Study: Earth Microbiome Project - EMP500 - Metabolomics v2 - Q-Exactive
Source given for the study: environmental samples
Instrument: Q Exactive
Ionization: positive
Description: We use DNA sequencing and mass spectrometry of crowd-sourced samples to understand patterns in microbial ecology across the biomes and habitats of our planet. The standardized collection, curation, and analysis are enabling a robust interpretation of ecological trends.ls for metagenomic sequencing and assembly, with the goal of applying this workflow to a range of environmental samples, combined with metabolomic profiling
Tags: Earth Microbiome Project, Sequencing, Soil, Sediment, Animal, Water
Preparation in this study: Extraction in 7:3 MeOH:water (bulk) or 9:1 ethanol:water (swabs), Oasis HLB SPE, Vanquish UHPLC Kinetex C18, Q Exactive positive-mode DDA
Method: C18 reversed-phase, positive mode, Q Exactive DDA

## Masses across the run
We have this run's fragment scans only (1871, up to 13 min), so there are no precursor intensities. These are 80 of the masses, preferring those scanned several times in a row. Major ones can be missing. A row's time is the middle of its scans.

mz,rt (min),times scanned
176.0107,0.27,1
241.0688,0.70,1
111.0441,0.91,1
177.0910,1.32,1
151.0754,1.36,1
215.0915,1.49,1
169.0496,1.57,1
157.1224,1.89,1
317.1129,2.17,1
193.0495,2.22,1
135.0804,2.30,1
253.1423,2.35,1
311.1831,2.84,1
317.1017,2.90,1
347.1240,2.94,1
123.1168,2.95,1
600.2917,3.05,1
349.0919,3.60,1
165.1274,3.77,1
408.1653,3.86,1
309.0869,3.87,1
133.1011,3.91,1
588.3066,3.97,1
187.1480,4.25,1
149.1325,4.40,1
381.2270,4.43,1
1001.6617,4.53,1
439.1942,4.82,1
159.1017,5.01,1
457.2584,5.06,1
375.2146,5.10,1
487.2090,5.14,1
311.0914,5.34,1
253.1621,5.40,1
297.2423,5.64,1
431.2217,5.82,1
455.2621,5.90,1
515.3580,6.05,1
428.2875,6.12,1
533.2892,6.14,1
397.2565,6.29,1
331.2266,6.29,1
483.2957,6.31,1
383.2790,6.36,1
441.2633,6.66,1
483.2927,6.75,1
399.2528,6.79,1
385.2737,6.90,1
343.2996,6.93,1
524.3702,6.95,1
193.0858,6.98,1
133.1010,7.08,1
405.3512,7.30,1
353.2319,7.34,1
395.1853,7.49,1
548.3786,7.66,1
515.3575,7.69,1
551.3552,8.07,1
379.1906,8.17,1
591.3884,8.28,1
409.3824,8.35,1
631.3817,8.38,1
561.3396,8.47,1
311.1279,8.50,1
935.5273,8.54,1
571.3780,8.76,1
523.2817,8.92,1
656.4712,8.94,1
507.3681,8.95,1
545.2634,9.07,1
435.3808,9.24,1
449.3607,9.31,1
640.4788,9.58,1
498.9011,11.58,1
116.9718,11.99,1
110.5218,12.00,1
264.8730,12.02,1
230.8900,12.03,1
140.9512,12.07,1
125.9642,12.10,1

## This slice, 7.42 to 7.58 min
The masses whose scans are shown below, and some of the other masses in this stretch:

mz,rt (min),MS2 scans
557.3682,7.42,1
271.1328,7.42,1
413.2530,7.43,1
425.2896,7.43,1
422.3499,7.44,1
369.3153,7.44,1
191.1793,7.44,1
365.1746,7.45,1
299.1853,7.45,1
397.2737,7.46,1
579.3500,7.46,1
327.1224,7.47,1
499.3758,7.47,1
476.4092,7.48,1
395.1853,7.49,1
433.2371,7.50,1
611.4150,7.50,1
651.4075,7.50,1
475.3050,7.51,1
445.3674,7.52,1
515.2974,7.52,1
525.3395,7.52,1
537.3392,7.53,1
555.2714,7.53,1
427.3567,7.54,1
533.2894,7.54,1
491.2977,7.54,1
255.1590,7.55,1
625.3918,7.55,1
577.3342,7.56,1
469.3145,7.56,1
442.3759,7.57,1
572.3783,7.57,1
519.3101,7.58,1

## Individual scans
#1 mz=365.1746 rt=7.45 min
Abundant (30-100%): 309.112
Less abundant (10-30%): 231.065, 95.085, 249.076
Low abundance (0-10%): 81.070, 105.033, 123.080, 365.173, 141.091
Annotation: Composition C23H25O4+; not identified further. Likely class: Benzene and substituted derivatives.
Peak assignments: 81.070 C6H9+ | 95.085 C7H11+ | 105.033 C7H5O+ | 123.080 C8H11O+ | 141.091 C8H13O2+ | 231.065 C13H11O4+ | 309.112 C19H17O4+ loss of C4H8 | 365.173 C23H25O4+ (precursor)

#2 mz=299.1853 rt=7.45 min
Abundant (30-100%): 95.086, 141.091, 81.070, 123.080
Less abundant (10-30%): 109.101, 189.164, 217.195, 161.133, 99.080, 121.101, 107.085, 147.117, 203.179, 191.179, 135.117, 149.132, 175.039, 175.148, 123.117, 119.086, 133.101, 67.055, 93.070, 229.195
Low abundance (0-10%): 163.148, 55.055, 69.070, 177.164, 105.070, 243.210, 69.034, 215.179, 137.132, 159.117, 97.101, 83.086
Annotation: Composition C16H27O5+; not identified further.
Peak assignments: 55.055 C4H7+ | 67.055 C5H7+ | 69.034 C4H5O+ | 69.070 C5H9+ | 81.070 C6H9+ | 83.086 C6H11+ | 93.070 C7H9+ | 95.086 C7H11+ | 97.101 C7H13+ | 99.080 C6H11O+ | 105.070 C8H9+ | 107.085 C8H11+ | 109.101 C8H13+ | 119.086 C9H11+ | 123.080 C8H11O+ | 123.117 C9H15+ | 133.101 C10H13+ | 135.117 C10H15+ | 137.132 C10H17+ | 141.091 C8H13O2+ | 147.117 C11H15+ | 149.132 C11H17+ | 159.117 C12H15+ | 161.133 C12H17+ | 163.148 C12H19+ | 175.148 C13H19+ | 177.164 C13H21+ | 189.164 C14H21+ | 191.179 C14H23+ | 203.179 C15H23+ loss of CH4O5

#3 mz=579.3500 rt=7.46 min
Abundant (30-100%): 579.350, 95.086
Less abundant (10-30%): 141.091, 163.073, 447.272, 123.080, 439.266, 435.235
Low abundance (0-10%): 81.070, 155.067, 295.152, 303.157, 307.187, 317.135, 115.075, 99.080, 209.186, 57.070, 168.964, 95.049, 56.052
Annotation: Small ions: 141.091 C8H13O2+, 123.080 C8H11O+, 115.075 C6H11O2+, 99.080 C6H11O+, 95.086 C7H11+, 81.070 C6H9+. No confident formula. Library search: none.

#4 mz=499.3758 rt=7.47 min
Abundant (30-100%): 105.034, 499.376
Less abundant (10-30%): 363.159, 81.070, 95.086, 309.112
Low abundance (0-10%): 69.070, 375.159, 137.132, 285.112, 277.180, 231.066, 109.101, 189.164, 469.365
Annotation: Small ions: 137.132 C10H17+, 109.101 C8H13+, 95.086 C7H11+, 81.070 C6H9+, 69.070 C5H9+. Ranked ion formulas (unconfirmed): C30H52NaO4+ 0.09. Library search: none.

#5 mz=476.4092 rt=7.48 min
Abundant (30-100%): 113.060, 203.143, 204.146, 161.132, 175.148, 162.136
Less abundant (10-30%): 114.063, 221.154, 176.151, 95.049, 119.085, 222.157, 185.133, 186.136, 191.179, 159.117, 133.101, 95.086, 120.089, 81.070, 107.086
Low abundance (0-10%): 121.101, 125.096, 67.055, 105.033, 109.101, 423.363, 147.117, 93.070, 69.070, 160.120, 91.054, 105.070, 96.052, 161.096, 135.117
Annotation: Ion formula probably C30H54NO3+. The call may need more than this one scan.
Peak assignments: 67.055 C5H7+ | 69.070 C5H9+ | 81.070 C6H9+ | 91.054 C7H7+ | 93.070 C7H9+ | 95.049 C6H7O+ | 95.086 C7H11+ | 105.033 C7H5O+ | 105.070 C8H9+ | 107.086 C8H11+ | 109.101 C8H13+ | 113.060 C6H9O2+ | 119.085 C9H11+ | 125.096 C8H13O+ | 133.101 C10H13+ | 135.117 C10H15+ | 147.117 C11H15+ | 159.117 C12H15+ | 161.096 C11H13O+ | 161.132 C12H17+ | 175.148 C13H19+ | 185.133 C14H17+ | 191.179 C14H23+ | 203.143 C14H19O+ | 221.154 C14H21O2+ | 423.363 C30H47O+ loss of 2 H2O + NH3

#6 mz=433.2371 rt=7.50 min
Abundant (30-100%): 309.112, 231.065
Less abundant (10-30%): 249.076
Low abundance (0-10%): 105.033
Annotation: Composition C28H33O4+; not identified further. Likely class: Benzene and substituted derivatives.
Peak assignments: 105.033 C7H5O+ | 231.065 C13H11O4+ | 309.112 C19H17O4+

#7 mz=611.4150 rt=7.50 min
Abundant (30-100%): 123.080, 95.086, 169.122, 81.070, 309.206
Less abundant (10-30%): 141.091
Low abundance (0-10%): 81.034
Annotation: Ion formula probably C34H59O9+.
Peak assignments: 81.034 C5H5O+ | 81.070 C6H9+ | 95.086 C7H11+ | 123.080 C8H11O+ | 141.091 C8H13O2+ | 169.122 C10H17O2+ | 309.206 C18H29O4+
Chance of each structure: CCCCCC#CC(=O)OCC(C)OCC(C)OCC(C)OCC(C)OCC(C)OCC(C)OC(=O)C#CCCCCC as [M+H]+ 0.08 | CCC(C(=O)C(C)C(O)C(C)C1OC(CC(=O)OO)C(C)CC1C)C1OC(C)(C2(O)OC(CC)(C(O)CC)CC2C)CC1C as [M+H-H2O]+ 0.04 | none of these 0.88

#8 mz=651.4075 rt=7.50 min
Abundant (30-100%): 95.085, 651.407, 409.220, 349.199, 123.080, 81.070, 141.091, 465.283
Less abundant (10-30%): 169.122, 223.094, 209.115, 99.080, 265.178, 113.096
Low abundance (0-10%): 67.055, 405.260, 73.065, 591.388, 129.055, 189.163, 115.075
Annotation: Ion formula probably C32H55N6O8+. The call may need more than this one scan.
Peak assignments: 67.055 C5H7+ | 73.065 C4H9O+ | 81.070 C6H9+ | 95.085 C7H11+ | 99.080 C6H11O+ | 113.096 C7H13O+ | 115.075 C6H11O2+ | 123.080 C8H11O+ | 129.055 C6H9O3+ | 141.091 C8H13O2+ | 169.122 C10H17O2+ | 189.163 C14H21+ | 209.115 C8H13N6O+ | 223.094 C8H11N6O2+ | 265.178 C12H21N6O+ | 349.199 C16H25N6O3+ | 409.220 C18H29N6O5+ | 465.283 C22H37N6O5+ | 651.407 C32H55N6O8+ (precursor)

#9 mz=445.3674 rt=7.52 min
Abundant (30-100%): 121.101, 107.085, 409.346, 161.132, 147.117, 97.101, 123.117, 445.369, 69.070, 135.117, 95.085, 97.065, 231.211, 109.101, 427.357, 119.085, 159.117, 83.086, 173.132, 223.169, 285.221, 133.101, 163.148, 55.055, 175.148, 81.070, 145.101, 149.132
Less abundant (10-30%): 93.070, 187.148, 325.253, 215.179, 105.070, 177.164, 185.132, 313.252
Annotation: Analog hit: Protopanaxadiol | CC(C)=CCCC(C)(O)C1CCC2(C)C1C(O)CC1C3(C)CCC(O)C(C)(C)C3CCC12C | [M+H-H2O]+ | delta +1.9793 | +O -CH2. Ion formula C29H49O3+. The scaffold is a hypothesis.
Peak assignments: 55.055 C4H7+ | 69.070 C5H9+ | 81.070 C6H9+ | 83.086 C6H11+ | 93.070 C7H9+ | 95.085 C7H11+ | 97.065 C6H9O+ | 97.101 C7H13+ | 105.070 C8H9+ | 107.085 C8H11+ | 109.101 C8H13+ | 119.085 C9H11+ | 123.117 C9H15+ | 133.101 C10H13+ | 135.117 C10H15+ | 145.101 C11H13+ | 147.117 C11H15+ | 149.132 C11H17+ | 159.117 C12H15+ | 161.132 C12H17+ | 163.148 C12H19+ | 173.132 C13H17+ | 175.148 C13H19+ | 177.164 C13H21+ | 185.132 C14H17+ | 187.148 C14H19+ | 215.179 C16H23+ | 223.169 C14H23O2+ | 445.369 C29H49O3+ (precursor)

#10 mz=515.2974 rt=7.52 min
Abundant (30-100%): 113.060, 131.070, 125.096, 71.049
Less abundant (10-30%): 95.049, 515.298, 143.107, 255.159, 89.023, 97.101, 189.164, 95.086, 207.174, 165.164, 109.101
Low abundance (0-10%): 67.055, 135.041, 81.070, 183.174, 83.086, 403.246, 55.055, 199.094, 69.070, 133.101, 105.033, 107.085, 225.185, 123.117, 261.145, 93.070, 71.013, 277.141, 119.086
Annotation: Ranked ion formulas (unconfirmed): C28H42F3O5+ 0.65; C23H48O10P+ 0.18. Assuming C28H42F3O5+: fragments: 403.246 C22H34F3O3+, 277.141 C14H20F3O2+, 255.159 C14H23O4+, 225.185 C14H25O2+, 207.174 C14H23O+, 199.094 C8H14F3O2+, 189.164 C14H21+, 183.174 C12H23O+, 165.164 C12H21+, 143.107 C8H15O2+, 135.041 C6H6F3+, 133.101 C10H13+, 131.070 C6H11O3+, 125.096 C8H13O+, 123.117 C9H15+, 119.086 C9H11+, 113.060 C6H9O2+, 109.101 C8H13+, 107.085 C8H11+, 105.033 C7H5O+, 97.101 C7H13+, 95.086 C7H11+, 95.049 C6H7O+, 93.070 C7H9+, 89.023 C3H5O3+, 83.086 C6H11+, 81.070 C6H9+, 71.049 C4H7O+, 71.013 C3H3O2+, 69.070 C5H9+, 67.055 C5H7+, 55.055 C4H7+. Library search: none.

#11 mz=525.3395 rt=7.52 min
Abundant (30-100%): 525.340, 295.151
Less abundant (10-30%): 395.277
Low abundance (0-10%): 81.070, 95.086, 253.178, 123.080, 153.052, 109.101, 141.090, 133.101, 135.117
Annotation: Small ions: 123.080 C8H11O+, 109.101 C8H13+, 95.086 C7H11+, 81.070 C6H9+. Ranked ion formulas (unconfirmed): C27H50NaO8+ 0.18. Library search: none.

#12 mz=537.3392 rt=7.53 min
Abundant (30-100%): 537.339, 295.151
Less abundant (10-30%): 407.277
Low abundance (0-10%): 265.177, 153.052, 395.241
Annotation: C28H50NaO8+; most likely C28H50O8 as [M+Na]+. No structure assigned.
Peak assignments: 153.052 C6H10NaO3+ | 265.177 C14H26NaO3+ | 295.151 C14H24NaO5+ | 395.241 C20H36NaO6+ | 407.277 C22H40NaO5+ | 537.339 C28H50NaO8+ (precursor)

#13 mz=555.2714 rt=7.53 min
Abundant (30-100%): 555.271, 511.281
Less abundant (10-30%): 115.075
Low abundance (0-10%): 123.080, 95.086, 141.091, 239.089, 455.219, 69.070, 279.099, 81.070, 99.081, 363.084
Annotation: Composition C33H40NaO6+; not identified further. Another ion of the same compound would help confirm this.
Peak assignments: 69.070 C5H9+ | 81.070 C6H9+ | 95.086 C7H11+ | 99.081 C6H11O+ | 115.075 C6H11O2+ | 123.080 C8H11O+ | 141.091 C8H13O2+ | 239.089 C10H16NaO5+ | 279.099 C16H16NaO3+ | 363.084 C19H16NaO6+ | 455.219 C28H32NaO4+ | 511.281 C32H40NaO4+ loss of CO2 | 555.271 C33H40NaO6+ (precursor)

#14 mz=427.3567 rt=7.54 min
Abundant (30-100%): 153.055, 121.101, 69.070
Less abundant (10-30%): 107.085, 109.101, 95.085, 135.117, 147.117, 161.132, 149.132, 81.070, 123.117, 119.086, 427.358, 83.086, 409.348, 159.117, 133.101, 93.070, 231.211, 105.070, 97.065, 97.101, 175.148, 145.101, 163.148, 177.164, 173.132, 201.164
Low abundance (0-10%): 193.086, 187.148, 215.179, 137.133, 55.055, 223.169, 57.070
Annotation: Composition C29H47O2+; not identified further.
Peak assignments: 55.055 C4H7+ | 57.070 C4H9+ | 69.070 C5H9+ | 81.070 C6H9+ | 83.086 C6H11+ | 93.070 C7H9+ | 95.085 C7H11+ | 97.065 C6H9O+ | 97.101 C7H13+ | 105.070 C8H9+ | 107.085 C8H11+ | 109.101 C8H13+ | 119.086 C9H11+ | 123.117 C9H15+ | 133.101 C10H13+ | 135.117 C10H15+ | 137.133 C10H17+ | 145.101 C11H13+ | 147.117 C11H15+ | 149.132 C11H17+ | 159.117 C12H15+ | 161.132 C12H17+ | 163.148 C12H19+ | 173.132 C13H17+ | 175.148 C13H19+ | 177.164 C13H21+ | 187.148 C14H19+ | 201.164 C15H21+ | 215.179 C16H23+ | 223.169 C14H23O2+ | 231.211 C17H27+ | 427.358 C29H47O2+ (precursor)

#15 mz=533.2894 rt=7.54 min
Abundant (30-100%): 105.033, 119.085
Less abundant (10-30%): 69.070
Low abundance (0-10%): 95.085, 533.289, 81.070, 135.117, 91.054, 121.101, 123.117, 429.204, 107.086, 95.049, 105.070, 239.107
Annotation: Composition C33H41O6+; not identified further.
Peak assignments: 69.070 C5H9+ | 81.070 C6H9+ | 91.054 C7H7+ | 95.049 C6H7O+ | 95.085 C7H11+ | 105.033 C7H5O+ | 105.070 C8H9+ | 107.086 C8H11+ | 119.085 C9H11+ | 123.117 C9H15+ | 135.117 C10H15+ | 239.107 C16H15O2+ | 533.289 C33H41O6+ (precursor)

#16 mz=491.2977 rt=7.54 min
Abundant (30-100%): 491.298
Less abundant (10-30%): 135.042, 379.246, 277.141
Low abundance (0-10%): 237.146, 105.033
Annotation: Ion formula probably C26H44NaO7+.
Peak assignments: 105.033 C7H5O+ | 135.042 C6H8NaO2+ | 237.146 C12H22NaO3+ | 277.141 C14H22NaO4+ | 379.246 C20H36NaO5+ | 491.298 C26H44NaO7+ (precursor)

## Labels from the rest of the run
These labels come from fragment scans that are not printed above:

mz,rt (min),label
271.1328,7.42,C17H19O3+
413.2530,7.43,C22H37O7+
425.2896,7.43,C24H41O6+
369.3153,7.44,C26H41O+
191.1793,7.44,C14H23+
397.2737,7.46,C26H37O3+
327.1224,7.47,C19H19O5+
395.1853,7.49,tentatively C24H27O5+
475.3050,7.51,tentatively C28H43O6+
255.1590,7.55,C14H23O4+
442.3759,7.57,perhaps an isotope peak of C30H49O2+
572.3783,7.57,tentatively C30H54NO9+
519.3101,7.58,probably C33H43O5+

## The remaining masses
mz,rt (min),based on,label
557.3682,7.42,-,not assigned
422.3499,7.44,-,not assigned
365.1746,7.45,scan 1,C23H25O4+
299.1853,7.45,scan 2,C16H27O5+
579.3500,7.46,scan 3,not assigned
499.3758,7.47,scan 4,not assigned
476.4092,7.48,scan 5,tentatively C30H54NO3+
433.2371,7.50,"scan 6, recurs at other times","C28H33O4+ (perhaps background, or a peak's tail)"
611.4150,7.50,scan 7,tentatively C34H59O9+
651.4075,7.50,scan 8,tentatively C32H55N6O8+
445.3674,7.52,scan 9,C29H49O3+
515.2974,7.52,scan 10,not assigned
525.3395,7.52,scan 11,not assigned
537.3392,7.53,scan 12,probably C28H50O8 [M+Na]+
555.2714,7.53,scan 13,probably C33H40NaO6+
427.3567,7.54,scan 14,C29H47O2+
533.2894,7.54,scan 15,C33H41O6+
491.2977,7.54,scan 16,tentatively C26H44NaO7+
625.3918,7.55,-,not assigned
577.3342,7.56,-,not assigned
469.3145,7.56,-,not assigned